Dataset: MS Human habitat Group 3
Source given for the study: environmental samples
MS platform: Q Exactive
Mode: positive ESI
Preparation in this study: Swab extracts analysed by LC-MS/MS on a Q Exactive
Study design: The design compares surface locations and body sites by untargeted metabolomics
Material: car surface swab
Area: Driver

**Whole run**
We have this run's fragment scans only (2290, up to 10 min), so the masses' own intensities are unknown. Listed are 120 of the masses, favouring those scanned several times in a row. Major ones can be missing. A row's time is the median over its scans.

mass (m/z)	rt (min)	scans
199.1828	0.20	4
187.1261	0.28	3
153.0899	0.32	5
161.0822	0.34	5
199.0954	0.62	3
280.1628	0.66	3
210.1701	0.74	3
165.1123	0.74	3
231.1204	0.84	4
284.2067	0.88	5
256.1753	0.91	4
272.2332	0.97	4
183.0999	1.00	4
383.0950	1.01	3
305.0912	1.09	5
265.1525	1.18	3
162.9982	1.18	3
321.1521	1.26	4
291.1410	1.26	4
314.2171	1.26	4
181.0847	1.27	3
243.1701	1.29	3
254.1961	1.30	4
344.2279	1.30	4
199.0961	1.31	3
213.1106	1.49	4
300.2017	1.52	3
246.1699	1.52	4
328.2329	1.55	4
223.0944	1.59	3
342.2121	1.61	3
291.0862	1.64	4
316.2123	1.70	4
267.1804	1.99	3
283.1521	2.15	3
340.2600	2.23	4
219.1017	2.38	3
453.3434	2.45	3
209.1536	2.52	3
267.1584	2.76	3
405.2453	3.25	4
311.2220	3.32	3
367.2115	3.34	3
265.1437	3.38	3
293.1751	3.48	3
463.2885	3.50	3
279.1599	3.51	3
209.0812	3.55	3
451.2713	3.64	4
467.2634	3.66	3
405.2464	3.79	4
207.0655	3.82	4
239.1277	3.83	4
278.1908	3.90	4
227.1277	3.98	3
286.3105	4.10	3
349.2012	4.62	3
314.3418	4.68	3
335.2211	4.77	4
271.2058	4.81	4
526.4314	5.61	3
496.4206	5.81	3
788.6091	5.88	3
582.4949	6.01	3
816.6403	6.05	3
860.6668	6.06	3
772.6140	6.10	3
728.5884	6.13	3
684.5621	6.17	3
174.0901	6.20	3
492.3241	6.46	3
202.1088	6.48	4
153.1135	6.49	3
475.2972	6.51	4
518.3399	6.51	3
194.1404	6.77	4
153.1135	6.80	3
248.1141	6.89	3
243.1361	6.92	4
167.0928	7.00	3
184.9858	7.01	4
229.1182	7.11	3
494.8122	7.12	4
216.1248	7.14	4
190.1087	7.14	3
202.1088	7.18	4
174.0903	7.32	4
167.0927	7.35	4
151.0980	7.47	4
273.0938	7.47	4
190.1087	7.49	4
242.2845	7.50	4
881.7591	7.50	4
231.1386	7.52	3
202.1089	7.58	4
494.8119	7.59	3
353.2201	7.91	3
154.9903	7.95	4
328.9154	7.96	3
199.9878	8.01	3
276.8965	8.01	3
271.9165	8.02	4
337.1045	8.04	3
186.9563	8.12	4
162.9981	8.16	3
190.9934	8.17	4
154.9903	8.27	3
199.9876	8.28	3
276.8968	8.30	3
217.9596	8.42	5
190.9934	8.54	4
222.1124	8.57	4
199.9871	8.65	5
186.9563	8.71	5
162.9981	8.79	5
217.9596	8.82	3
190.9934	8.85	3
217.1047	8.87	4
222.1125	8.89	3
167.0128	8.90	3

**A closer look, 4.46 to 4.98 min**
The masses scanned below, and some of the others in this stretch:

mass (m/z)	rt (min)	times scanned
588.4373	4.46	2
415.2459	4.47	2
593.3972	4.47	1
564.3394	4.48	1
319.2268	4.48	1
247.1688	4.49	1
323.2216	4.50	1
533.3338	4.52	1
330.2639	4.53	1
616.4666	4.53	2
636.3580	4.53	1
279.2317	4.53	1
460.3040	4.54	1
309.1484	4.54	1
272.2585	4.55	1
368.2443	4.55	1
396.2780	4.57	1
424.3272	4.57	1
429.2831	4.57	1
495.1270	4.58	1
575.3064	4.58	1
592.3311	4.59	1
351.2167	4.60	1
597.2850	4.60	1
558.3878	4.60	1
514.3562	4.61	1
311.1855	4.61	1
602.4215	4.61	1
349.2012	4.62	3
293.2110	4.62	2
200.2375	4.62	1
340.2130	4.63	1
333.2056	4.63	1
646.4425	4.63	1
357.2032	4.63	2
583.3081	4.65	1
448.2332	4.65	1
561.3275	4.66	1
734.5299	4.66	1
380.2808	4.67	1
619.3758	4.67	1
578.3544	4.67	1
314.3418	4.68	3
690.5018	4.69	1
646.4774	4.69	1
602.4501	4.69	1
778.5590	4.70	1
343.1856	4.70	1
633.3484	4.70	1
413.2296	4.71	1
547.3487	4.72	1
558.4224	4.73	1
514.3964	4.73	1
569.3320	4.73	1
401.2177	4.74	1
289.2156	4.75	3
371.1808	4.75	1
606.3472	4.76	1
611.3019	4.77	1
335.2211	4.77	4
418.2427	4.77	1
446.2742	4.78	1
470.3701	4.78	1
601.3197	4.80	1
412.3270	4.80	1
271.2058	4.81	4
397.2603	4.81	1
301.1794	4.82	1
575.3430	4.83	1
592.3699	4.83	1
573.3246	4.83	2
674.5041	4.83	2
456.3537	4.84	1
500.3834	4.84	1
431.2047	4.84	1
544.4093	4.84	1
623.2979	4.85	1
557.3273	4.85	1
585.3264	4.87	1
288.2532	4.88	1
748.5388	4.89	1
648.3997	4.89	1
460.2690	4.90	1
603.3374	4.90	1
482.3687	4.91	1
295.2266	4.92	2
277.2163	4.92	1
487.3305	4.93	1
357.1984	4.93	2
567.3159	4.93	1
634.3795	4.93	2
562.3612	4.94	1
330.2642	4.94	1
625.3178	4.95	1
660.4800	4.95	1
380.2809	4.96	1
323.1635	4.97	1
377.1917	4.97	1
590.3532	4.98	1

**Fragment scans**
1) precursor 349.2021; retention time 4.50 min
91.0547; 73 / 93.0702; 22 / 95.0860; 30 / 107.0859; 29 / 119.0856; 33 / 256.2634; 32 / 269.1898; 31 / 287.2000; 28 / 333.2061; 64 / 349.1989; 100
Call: Formula candidates: C20H29O5+ 0.71; C21H25N4O+ 0.29. If C20H29O5+: assigned product ions: 287.2000 C19H27O2+, 269.1898 C19H25O+, 119.0856 C9H11+, 107.0859 C8H11+, 95.0860 C7H11+, 93.0702 C7H9+, 91.0547 C7H7+. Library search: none. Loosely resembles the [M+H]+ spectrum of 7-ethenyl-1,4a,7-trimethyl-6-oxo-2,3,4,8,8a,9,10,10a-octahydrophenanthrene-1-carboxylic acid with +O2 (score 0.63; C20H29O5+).

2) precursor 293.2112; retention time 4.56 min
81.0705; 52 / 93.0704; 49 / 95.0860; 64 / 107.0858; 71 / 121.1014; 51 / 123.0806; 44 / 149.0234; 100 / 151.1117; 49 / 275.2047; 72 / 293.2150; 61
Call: By mass alone: 123.0806 C8H11O+, 121.1014 C9H13+, 107.0858 C8H11+, 95.0860 C7H11+, 93.0704 C7H9+, 81.0705 C6H9+. No formula scored well. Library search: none.

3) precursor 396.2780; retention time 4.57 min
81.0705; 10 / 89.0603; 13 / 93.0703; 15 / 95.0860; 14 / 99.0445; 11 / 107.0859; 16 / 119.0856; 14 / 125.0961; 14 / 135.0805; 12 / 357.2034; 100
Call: By mass alone: 125.0961 C8H13O+, 119.0856 C9H11+, 107.0859 C8H11+, 99.0445 C5H7O2+, 95.0860 C7H11+, 93.0703 C7H9+, 89.0603 C4H9O2+, 81.0705 C6H9+. No formula scored well. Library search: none.

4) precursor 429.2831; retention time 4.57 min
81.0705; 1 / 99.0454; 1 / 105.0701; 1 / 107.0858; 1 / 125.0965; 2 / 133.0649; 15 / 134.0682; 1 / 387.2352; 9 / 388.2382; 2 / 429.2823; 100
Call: Tentatively C=CCOCC(C)OCC(C)OCC(C)OCC(C)OCC(C)OCC(C)O (C21H42O7, [M+Na]+). Class: Organooxygen compounds. This ion alone may not settle the call.
Assigned peaks:
  429.2823: precursor
  387.2352: C18H36NaO7+ loss of C3H6
  133.0649: C9H9O+
  125.0965: C8H13O+
  107.0858: C8H11+
  105.0701: C8H9+
  81.0705: C6H9+

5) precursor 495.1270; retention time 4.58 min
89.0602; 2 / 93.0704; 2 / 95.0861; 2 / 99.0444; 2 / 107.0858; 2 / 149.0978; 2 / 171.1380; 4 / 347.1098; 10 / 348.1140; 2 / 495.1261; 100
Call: Ion C24H24NaO10+, likely [M+Na]+ of C24H24O10; structure open. This ion alone may not settle the call.
Assigned peaks:
  495.1261: precursor
  347.1098: C16H20NaO7+
  107.0858: C8H11+
  99.0444: C5H7O2+
  95.0861: C7H11+
  93.0704: C7H9+
  89.0602: C4H9O2+

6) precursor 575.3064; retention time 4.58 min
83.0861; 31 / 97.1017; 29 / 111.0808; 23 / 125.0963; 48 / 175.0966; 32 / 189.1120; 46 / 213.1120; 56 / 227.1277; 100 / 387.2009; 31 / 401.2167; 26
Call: Tentative composition C28H47O12+.
Assigned peaks:
  401.2167: C20H33O8+
  387.2009: C19H31O8+
  227.1277: C12H19O4+
  213.1120: C11H17O4+
  189.1120: C9H17O4+
  175.0966: C8H15O4+
  125.0963: C8H13O+
  111.0808: C7H11O+
  97.1017: C7H13+
  83.0861: C6H11+

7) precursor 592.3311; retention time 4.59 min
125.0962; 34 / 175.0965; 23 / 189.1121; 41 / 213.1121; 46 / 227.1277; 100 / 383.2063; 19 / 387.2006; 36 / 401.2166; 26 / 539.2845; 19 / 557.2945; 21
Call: Tentative composition C28H50NO12+.
Assigned peaks:
  557.2945: C28H45O11+ loss of H2O + NH3
  539.2845: C28H43O10+ loss of 2 H2O + NH3
  401.2166: C20H33O8+
  387.2006: C19H31O8+
  383.2063: C20H31O7+
  227.1277: C12H19O4+
  213.1121: C11H17O4+
  189.1121: C9H17O4+
  175.0965: C8H15O4+
  125.0962: C8H13O+

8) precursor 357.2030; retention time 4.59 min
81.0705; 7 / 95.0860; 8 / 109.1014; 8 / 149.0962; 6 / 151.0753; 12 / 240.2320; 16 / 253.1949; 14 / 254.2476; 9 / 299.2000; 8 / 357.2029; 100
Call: Ion C20H30NaO4+, likely [M+Na]+ of C20H30O4; structure open. This ion alone may not settle the call.
Assigned peaks:
  357.2029: precursor
  299.2000: C20H27O2+
  253.1949: C19H25+
  151.0753: C9H11O2+
  149.0962: C10H13O+
  109.1014: C8H13+
  95.0860: C7H11+
  81.0705: C6H9+

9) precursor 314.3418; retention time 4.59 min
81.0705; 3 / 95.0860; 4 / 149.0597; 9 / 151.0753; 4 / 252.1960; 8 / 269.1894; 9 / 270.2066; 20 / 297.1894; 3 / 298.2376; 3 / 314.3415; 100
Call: By mass alone: 95.0860 C7H11+, 81.0705 C6H9+. No formula scored well. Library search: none.

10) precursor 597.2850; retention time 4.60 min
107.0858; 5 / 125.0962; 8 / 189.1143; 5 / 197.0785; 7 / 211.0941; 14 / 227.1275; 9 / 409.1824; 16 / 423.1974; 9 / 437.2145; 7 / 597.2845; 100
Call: By mass alone: 125.0962 C8H13O+, 107.0858 C8H11+. No formula scored well. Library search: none.

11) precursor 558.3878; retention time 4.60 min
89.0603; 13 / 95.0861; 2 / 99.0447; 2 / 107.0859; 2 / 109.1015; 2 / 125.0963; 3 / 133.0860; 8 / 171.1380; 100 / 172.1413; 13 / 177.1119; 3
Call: Tentative composition C26H56NO11+. This scan alone may not settle the call.
Possible structures for C26H52O11 [M+NH4]+ (probability):
  CCCCCCCC(=O)OCCOCCOCCOCCOCCOCCOCCOCCOCCO (0.46)
  CCCCC(CC)C(=O)OCCOCCOCCOCCOCCOCCOCCOCCOCCO (0.03)
  none of these (0.51)
Assigned peaks:
  171.1380: C10H19O2+
  89.0603: C4H9O2+

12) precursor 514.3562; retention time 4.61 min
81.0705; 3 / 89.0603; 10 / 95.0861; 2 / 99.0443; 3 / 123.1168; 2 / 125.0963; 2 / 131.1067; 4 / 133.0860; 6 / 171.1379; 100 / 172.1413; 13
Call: By mass alone: 89.0603 C4H9O2+. No formula scored well. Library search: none.

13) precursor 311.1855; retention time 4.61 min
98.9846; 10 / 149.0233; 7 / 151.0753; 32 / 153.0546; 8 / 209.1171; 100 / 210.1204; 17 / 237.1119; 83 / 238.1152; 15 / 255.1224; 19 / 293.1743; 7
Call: Ion C17H27O5+, likely [M+H]+ of C17H26O5; structure open. This scan alone may not settle the call.
Assigned peaks:
  293.1743: C17H25O4+ loss of H2O
  255.1224: C13H19O5+ loss of C4H8
  237.1119: C13H17O4+ loss of C4H10O
  209.1171: C12H17O3+
  153.0546: C8H9O3+
  151.0753: C9H11O2+
  149.0233: C8H5O3+

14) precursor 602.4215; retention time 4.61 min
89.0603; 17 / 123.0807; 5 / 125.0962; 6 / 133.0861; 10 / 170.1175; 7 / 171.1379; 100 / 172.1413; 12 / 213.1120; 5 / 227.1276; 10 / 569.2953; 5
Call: By mass alone: 125.0962 C8H13O+, 89.0603 C4H9O2+. Often a marker: 89.0603 (polyethylene glycol unit); isomers are possible. No formula scored well. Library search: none.

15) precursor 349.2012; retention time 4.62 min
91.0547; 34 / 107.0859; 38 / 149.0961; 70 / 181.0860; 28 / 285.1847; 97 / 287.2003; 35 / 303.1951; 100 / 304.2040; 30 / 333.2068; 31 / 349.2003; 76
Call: Ion C20H29O5+, likely [M+H]+ of C20H28O5; structure open.
Possible structures for C20H28O5 [M+H]+ (probability):
  Gibberellin A53, C=C1CC23CC1(O)CCC2C1(C)CCCC(C)(C(=O)O)C1C3C(=O)O (0.08)
  Gibberellin A14, C=C1CC23CC1CCC2C1(C)CCC(O)C(C)(C(=O)O)C1C3C(=O)O (0.04)
  none of these (0.88)
Assigned peaks:
  349.2003: precursor
  304.2040: C19H28O3+•
  303.1951: C19H27O3+ loss of CH2O2
  287.2003: C19H27O2+ loss of CH2O3
  285.1847: C19H25O2+ loss of CH2O2 + H2O
  181.0860: C10H13O3+
  149.0961: C10H13O+
  107.0859: C8H11+
  91.0547: C7H7+

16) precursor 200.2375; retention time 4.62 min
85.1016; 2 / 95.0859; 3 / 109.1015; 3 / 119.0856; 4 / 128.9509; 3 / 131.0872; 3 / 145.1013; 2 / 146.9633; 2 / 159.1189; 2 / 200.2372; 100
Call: Tentative composition C13H30N+. The call may need more than this one scan.

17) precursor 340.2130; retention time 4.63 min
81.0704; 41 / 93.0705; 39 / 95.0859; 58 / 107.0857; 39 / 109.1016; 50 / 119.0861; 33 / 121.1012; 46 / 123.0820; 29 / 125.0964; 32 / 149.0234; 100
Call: Tentative composition C18H30NO5+.

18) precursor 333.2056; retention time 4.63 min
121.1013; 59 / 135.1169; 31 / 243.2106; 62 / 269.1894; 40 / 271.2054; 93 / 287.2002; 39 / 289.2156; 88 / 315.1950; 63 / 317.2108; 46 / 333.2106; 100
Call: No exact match. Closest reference: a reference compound, C=CC1(C)CC(O)C2(CCC3C(C)(C(=O)O)CCCC3(C)C2=O)C1 ([M+H]+ 335.2217), shifted by -2.0157 (-H2). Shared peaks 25, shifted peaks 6. Ion C20H29O4+, neutral C20H28O4. Treat the relationship as a lead only.
Assigned peaks:
  315.1950: C20H27O3+ loss of H2O
  289.2156: C19H29O2+ loss of CO2
  287.2002: C19H27O2+ loss of CH2O2
  271.2054: C19H27O+ loss of CH2O3
  269.1894: C19H25O+ loss of CH2O2 + H2O
  243.2106: C18H27+ loss of C2H2O4
  135.1169: C10H15+
  121.1013: C9H13+

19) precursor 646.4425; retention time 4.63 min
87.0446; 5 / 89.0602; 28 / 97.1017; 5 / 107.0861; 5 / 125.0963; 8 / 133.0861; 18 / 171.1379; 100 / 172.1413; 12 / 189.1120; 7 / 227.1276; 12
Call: By mass alone: 125.0963 C8H13O+, 97.1017 C7H13+, 89.0602 C4H9O2+. Often a marker: 89.0602 (polyethylene glycol unit); isomers are possible. Formula candidates: C34H65NO8P+ 0.38. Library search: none.

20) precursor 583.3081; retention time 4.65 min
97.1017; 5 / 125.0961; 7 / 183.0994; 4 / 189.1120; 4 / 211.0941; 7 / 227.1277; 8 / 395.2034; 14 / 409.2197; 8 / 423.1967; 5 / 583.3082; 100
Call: Tentative composition C28H48NaO11+.
Assigned peaks:
  583.3082: precursor
  409.2197: C20H34NaO7+
  395.2034: C19H32NaO7+
  227.1277: C12H19O4+
  211.0941: C9H16NaO4+
  189.1120: C9H17O4+
  183.0994: C8H16NaO3+
  125.0961: C8H13O+
  97.1017: C7H13+

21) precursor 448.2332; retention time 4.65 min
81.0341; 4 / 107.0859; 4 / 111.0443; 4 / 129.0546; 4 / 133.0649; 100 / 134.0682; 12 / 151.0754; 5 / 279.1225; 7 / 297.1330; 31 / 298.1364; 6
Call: Ion C24H34NO7+, likely [M+NH4]+ of C24H30O7; structure open.
Assigned peaks:
  297.1330: C15H21O6+
  279.1225: C15H19O5+
  151.0754: C9H11O2+
  133.0649: C9H9O+
  111.0443: C6H7O2+
  81.0341: C5H5O+

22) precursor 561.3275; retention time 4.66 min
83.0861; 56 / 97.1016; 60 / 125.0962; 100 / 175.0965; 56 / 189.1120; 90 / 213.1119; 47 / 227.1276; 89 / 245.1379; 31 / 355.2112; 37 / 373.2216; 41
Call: Tentative composition C28H49O11+.
Assigned peaks:
  373.2216: C19H33O7+
  355.2112: C19H31O6+
  245.1379: C12H21O5+
  227.1276: C12H19O4+
  213.1119: C11H17O4+
  189.1120: C9H17O4+
  175.0965: C8H15O4+
  125.0962: C8H13O+
  97.1016: C7H13+
  83.0861: C6H11+

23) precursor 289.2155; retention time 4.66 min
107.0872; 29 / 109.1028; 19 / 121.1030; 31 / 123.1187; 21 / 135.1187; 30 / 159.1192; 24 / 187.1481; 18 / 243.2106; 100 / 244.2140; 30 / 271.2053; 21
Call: Losses from the precursor: H2O to 271.2053, CH2O2 to 243.2106. No formula scored well. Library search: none.

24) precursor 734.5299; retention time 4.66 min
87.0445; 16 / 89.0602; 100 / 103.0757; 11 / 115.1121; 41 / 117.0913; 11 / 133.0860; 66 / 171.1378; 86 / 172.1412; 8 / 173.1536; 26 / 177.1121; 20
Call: By mass alone: 117.0913 C6H13O2+, 115.1121 C7H15O+, 103.0757 C5H11O2+, 89.0602 C4H9O2+, 87.0445 C4H7O2+. Often a marker: 89.0602 (polyethylene glycol unit); isomers are possible. No formula scored well. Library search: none.

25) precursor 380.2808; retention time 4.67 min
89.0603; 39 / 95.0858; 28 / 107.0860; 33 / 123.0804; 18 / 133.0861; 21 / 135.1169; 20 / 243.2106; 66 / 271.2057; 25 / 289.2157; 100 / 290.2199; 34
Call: Tentative composition C22H38NO4+.

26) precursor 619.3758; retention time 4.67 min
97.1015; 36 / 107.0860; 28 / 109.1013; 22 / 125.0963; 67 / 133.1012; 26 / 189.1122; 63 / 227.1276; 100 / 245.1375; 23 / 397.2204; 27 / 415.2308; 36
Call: By mass alone: 125.0963 C8H13O+, 109.1013 C8H13+, 107.0860 C8H11+, 97.1015 C7H13+. No formula scored well. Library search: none.

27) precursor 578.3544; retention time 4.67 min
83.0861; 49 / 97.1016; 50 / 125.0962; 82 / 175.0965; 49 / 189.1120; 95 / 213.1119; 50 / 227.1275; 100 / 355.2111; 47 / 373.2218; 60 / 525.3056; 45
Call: Tentative composition C28H52NO11+.
Assigned peaks:
  525.3056: C28H45O9+ loss of 2 H2O + NH3
  373.2218: C19H33O7+
  355.2111: C19H31O6+
  227.1275: C12H19O4+
  213.1119: C11H17O4+
  189.1120: C9H17O4+
  175.0965: C8H15O4+
  125.0962: C8H13O+
  97.1016: C7H13+
  83.0861: C6H11+

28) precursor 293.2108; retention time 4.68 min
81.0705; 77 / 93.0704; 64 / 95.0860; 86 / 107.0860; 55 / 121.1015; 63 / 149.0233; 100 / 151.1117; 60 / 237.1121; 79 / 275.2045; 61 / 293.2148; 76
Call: By mass alone: 121.1015 C9H13+, 107.0860 C8H11+, 95.0860 C7H11+, 93.0704 C7H9+, 81.0705 C6H9+. No formula scored well. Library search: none.

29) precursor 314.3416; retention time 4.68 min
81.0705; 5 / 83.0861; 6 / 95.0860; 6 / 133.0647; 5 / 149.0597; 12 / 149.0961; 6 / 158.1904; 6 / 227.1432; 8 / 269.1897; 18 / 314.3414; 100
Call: Tentative composition C20H44NO+. This scan alone may not settle the call.

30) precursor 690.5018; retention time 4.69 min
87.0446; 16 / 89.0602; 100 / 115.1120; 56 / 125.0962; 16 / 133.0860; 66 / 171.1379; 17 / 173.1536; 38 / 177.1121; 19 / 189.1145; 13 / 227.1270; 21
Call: By mass alone: 125.0962 C8H13O+, 115.1120 C7H15O+, 89.0602 C4H9O2+, 87.0446 C4H7O2+. Often a marker: 89.0602 (polyethylene glycol unit); isomers are possible. No formula scored well. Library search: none.

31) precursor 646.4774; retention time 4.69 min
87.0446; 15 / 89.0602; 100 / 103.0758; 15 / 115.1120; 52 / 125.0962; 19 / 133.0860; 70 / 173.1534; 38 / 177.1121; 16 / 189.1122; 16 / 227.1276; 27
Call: Tentative composition C31H68NO12+. This scan alone may not settle the call.
Possible structures for C31H64O12 [M+NH4]+ (probability):
  CCCCCCCCCOCCOCCOCCOCCOCCOCCOCCOCCOCCOCCOCCO (0.16)
  none of these (0.84)
Assigned peaks:
  227.1276: C12H19O4+
  189.1122: C9H17O4+
  177.1121: C8H17O4+
  173.1534: C10H21O2+
  125.0962: C8H13O+
  115.1120: C7H15O+
  103.0758: C5H11O2+
  89.0602: C4H9O2+
  87.0446: C4H7O2+

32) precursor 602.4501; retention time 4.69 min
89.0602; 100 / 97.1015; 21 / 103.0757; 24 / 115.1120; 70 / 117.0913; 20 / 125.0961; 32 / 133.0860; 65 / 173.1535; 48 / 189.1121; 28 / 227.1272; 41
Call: Tentative composition C29H64NO11+. The call may need more than this one scan.
Assigned peaks:
  227.1272: C12H19O4+
  189.1121: C9H17O4+
  173.1535: C10H21O2+
  125.0961: C8H13O+
  117.0913: C6H13O2+
  115.1120: C7H15O+
  103.0757: C5H11O2+
  97.1015: C7H13+
  89.0602: C4H9O2+

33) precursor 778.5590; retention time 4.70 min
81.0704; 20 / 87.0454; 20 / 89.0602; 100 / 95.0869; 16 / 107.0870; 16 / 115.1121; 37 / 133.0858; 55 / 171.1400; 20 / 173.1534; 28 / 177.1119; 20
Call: By mass alone: 115.1121 C7H15O+, 89.0602 C4H9O2+, 81.0704 C6H9+. Often a marker: 89.0602 (polyethylene glycol unit); isomers are possible. No formula scored well. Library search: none.

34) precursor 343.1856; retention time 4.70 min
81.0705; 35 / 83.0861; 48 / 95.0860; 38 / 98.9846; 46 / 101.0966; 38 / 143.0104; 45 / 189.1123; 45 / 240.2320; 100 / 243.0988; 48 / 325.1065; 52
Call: By mass alone: 101.0966 C6H13O+, 95.0860 C7H11+, 83.0861 C6H11+, 81.0705 C6H9+. No formula scored well. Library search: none.

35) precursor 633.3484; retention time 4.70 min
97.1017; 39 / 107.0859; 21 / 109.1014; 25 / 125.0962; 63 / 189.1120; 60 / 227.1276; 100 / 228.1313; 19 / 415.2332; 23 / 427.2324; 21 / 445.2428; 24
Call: Tentative composition C31H53O13+. This ion alone may not settle the call.
Assigned peaks:
  445.2428: C22H37O9+
  427.2324: C22H35O8+
  415.2332: C21H35O8+
  227.1276: C12H19O4+
  189.1120: C9H17O4+
  125.0962: C8H13O+
  109.1014: C8H13+
  107.0859: C8H11+
  97.1017: C7H13+

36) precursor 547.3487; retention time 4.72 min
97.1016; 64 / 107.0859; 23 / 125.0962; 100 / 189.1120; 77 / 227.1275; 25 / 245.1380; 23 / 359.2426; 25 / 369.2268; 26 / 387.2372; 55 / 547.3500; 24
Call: Ion C28H51O10+, likely [M+H]+ of C28H50O10; structure open.
Assigned peaks:
  547.3500: precursor
  387.2372: C20H35O7+
  369.2268: C20H33O6+
  359.2426: C19H35O6+
  245.1380: C12H21O5+
  227.1275: C12H19O4+
  189.1120: C9H17O4+
  125.0962: C8H13O+
  107.0859: C8H11+
  97.1016: C7H13+

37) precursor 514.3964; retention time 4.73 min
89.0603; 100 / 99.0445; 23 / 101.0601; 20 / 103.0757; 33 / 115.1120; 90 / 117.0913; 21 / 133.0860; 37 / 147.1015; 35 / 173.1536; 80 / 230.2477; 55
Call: The ion is C25H56NO9+.
Assigned peaks:
  230.2477: C14H32NO+
  173.1536: C10H21O2+
  147.1015: C7H15O3+
  117.0913: C6H13O2+
  115.1120: C7H15O+
  103.0757: C5H11O2+
  101.0601: C5H9O2+
  99.0445: C5H7O2+
  89.0603: C4H9O2+

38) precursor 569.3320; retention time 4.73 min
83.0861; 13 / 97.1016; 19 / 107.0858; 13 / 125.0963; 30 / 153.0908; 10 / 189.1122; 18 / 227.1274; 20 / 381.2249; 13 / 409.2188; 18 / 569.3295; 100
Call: Elutes with scan 36, and together they fit one molecule, C28H50O10, as [M+H]+ there and [M+Na]+ here. So this ion is probably C28H50NaO10+.
Assigned peaks:
  569.3295: precursor
  409.2188: C20H34NaO7+
  381.2249: C19H34NaO6+
  227.1274: C12H19O4+
  189.1122: C9H17O4+
  153.0908: C9H13O2+
  125.0963: C8H13O+
  107.0858: C8H11+
  97.1016: C7H13+
  83.0861: C6H11+

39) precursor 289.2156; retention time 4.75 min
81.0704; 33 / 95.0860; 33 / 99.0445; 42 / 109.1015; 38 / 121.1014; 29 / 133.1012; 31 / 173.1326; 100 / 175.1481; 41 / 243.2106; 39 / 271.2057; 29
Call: The ion is C19H29O2+.
Assigned peaks:
  271.2057: C19H27O+ loss of H2O
  243.2106: C18H27+ loss of CH2O2
  175.1481: C13H19+
  173.1326: C13H17+
  121.1014: C9H13+
  109.1015: C8H13+
  99.0445: C5H7O2+
  95.0860: C7H11+
  81.0704: C6H9+

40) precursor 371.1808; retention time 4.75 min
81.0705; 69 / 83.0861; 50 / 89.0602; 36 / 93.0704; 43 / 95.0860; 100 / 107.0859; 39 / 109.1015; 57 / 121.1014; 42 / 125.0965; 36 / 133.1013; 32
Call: Tentative composition C20H28NaO5+.
Assigned peaks:
  125.0965: C8H13O+
  121.1014: C9H13+
  109.1015: C8H13+
  107.0859: C8H11+
  95.0860: C7H11+
  93.0704: C7H9+
  83.0861: C6H11+
  81.0705: C6H9+

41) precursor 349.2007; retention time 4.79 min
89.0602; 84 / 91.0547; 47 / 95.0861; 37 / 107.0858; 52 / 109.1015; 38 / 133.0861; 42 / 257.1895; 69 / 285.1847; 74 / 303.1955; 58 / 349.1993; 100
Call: The ion is C20H29O5+.
Assigned peaks:
  349.1993: precursor
  303.1955: C19H27O3+ loss of CH2O2
  285.1847: C19H25O2+ loss of CH2O2 + H2O
  257.1895: C18H25O+ loss of C2H4O4
  109.1015: C8H13+
  107.0858: C8H11+
  95.0861: C7H11+
  91.0547: C7H7+

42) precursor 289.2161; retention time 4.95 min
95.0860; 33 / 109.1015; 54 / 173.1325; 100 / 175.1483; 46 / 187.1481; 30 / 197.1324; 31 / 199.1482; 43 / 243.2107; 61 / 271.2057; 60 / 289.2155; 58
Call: The ion is C19H29O2+.
Assigned peaks:
  289.2155: precursor
  271.2057: C19H27O+ loss of H2O
  243.2107: C18H27+ loss of CH2O2
  199.1482: C15H19+ loss of C4H10O2
  187.1481: C14H19+
  175.1483: C13H19+
  173.1325: C13H17+
  109.1015: C8H13+
  95.0860: C7H11+

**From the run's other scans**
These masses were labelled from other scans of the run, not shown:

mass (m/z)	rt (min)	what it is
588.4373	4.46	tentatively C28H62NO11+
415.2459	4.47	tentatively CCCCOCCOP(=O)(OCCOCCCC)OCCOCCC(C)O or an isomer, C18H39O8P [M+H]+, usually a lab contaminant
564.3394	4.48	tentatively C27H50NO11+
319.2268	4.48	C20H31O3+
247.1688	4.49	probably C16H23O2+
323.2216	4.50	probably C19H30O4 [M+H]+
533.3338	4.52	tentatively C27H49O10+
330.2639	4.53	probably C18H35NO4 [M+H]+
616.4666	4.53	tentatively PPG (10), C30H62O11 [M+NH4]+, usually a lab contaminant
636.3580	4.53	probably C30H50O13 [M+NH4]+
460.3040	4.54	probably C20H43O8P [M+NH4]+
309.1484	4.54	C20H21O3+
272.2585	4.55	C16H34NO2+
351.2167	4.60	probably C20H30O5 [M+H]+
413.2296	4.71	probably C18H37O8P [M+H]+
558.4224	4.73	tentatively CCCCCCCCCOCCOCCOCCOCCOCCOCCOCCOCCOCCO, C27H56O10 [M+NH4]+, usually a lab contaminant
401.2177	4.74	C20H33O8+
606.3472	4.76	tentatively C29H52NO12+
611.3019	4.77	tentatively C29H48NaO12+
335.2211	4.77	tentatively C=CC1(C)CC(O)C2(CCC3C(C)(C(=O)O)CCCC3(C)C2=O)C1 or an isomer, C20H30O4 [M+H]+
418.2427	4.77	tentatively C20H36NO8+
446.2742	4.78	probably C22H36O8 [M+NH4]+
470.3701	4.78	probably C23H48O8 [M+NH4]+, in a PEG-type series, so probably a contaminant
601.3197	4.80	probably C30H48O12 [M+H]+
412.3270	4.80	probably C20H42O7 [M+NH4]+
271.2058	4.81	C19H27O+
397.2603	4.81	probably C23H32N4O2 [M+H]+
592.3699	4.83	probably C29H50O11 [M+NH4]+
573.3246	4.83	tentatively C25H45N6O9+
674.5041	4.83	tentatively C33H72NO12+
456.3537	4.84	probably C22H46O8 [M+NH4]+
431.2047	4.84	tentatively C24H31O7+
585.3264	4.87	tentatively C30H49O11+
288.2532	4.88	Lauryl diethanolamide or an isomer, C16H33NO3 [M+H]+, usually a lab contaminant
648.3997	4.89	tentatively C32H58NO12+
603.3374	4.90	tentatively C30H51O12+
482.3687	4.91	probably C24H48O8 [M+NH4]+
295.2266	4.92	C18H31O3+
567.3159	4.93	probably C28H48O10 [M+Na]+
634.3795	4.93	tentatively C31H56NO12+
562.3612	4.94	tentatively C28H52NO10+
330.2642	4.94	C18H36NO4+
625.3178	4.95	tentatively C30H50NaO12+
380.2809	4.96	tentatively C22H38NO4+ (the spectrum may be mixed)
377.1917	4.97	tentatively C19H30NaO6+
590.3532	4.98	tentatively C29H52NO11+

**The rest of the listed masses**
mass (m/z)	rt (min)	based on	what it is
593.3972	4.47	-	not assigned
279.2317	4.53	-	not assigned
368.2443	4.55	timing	probably [M+NH4]+ of the molecule that gives 351.2167 (C20H30O5)
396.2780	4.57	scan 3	not assigned
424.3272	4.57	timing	probably [M+NH4]+ of the molecule that gives 429.2831 (tentatively C=CCOCC(C)OCC(C)OCC(C)OCC(C)OCC(C)OCC(C)O), usually a lab contaminant
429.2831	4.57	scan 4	tentatively C=CCOCC(C)OCC(C)OCC(C)OCC(C)OCC(C)OCC(C)O, C21H42O7 [M+Na]+, usually a lab contaminant
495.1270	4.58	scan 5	probably C24H24O10 [M+Na]+
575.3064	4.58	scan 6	tentatively C28H47O12+
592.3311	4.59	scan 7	tentatively C28H50NO12+
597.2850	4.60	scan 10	not assigned
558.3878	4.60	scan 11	tentatively C26H56NO11+
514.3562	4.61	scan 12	not assigned
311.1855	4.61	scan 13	probably C17H26O5 [M+H]+
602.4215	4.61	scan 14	not assigned
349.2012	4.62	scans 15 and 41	probably C20H28O5 [M+H]+
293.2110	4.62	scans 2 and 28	not assigned
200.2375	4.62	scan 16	tentatively C13H30N+
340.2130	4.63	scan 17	tentatively C18H30NO5+
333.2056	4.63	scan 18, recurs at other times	probably C20H28O4 [M+H]+ (perhaps background, or a peak's tail)
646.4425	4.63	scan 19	not assigned
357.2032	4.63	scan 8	probably C20H30O4 [M+Na]+
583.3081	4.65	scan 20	tentatively C28H48NaO11+
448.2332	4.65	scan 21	probably C24H30O7 [M+NH4]+
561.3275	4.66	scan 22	tentatively C28H49O11+
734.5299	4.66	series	probably a PEG-type polymer or detergent, in a series 44.026 Da apart in neutral mass
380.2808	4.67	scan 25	tentatively C22H38NO4+
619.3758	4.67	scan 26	not assigned
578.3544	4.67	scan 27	tentatively C28H52NO11+
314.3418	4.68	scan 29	tentatively C20H44NO+
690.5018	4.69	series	probably a PEG-type polymer or detergent, in a series 44.026 Da apart in neutral mass
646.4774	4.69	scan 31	tentatively C31H68NO12+, in a PEG-type series, so probably a contaminant
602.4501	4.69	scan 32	tentatively C29H64NO11+, in a PEG-type series, so probably a contaminant
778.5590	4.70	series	probably a PEG-type polymer or detergent, in a series 44.026 Da apart in neutral mass
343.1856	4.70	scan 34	not assigned
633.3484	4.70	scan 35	tentatively C31H53O13+
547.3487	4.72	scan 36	probably C28H50O10 [M+H]+
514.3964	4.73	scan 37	C25H56NO9+, in a PEG-type series, so probably a contaminant
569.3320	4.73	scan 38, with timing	probably [M+Na]+ of the molecule that gives 547.3487 (C28H50O10)
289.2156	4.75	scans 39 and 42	C19H29O2+
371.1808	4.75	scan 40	tentatively C20H28NaO5+
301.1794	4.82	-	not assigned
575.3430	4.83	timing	probably [M+H]+ of the molecule that gives 592.3699 (C29H50O11)
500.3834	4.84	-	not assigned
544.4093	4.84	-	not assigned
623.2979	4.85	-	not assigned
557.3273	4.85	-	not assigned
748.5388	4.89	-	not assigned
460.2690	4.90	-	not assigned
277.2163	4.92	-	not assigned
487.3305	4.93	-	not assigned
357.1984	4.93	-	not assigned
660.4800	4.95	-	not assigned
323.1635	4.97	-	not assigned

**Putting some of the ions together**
- At 4.57 min, 2 masses probably come from one molecule, tentatively C=CCOCC(C)OCC(C)OCC(C)OCC(C)OCC(C)OCC(C)O (C21H42O7), usually a lab contaminant: 429.2831 [M+Na]+ and 424.3272 [M+NH4]+.
- At 4.60 min, 2 masses probably come from one molecule, C20H30O5: 351.2167 [M+H]+ and 368.2443 [M+NH4]+.
- At 4.72 min, 2 masses probably come from one molecule, C28H50O10: 547.3487 [M+H]+ and 569.3320 [M+Na]+.
- At 4.83 min, 2 masses probably come from one molecule, C29H50O11: 592.3699 [M+NH4]+ and 575.3430 [M+H]+.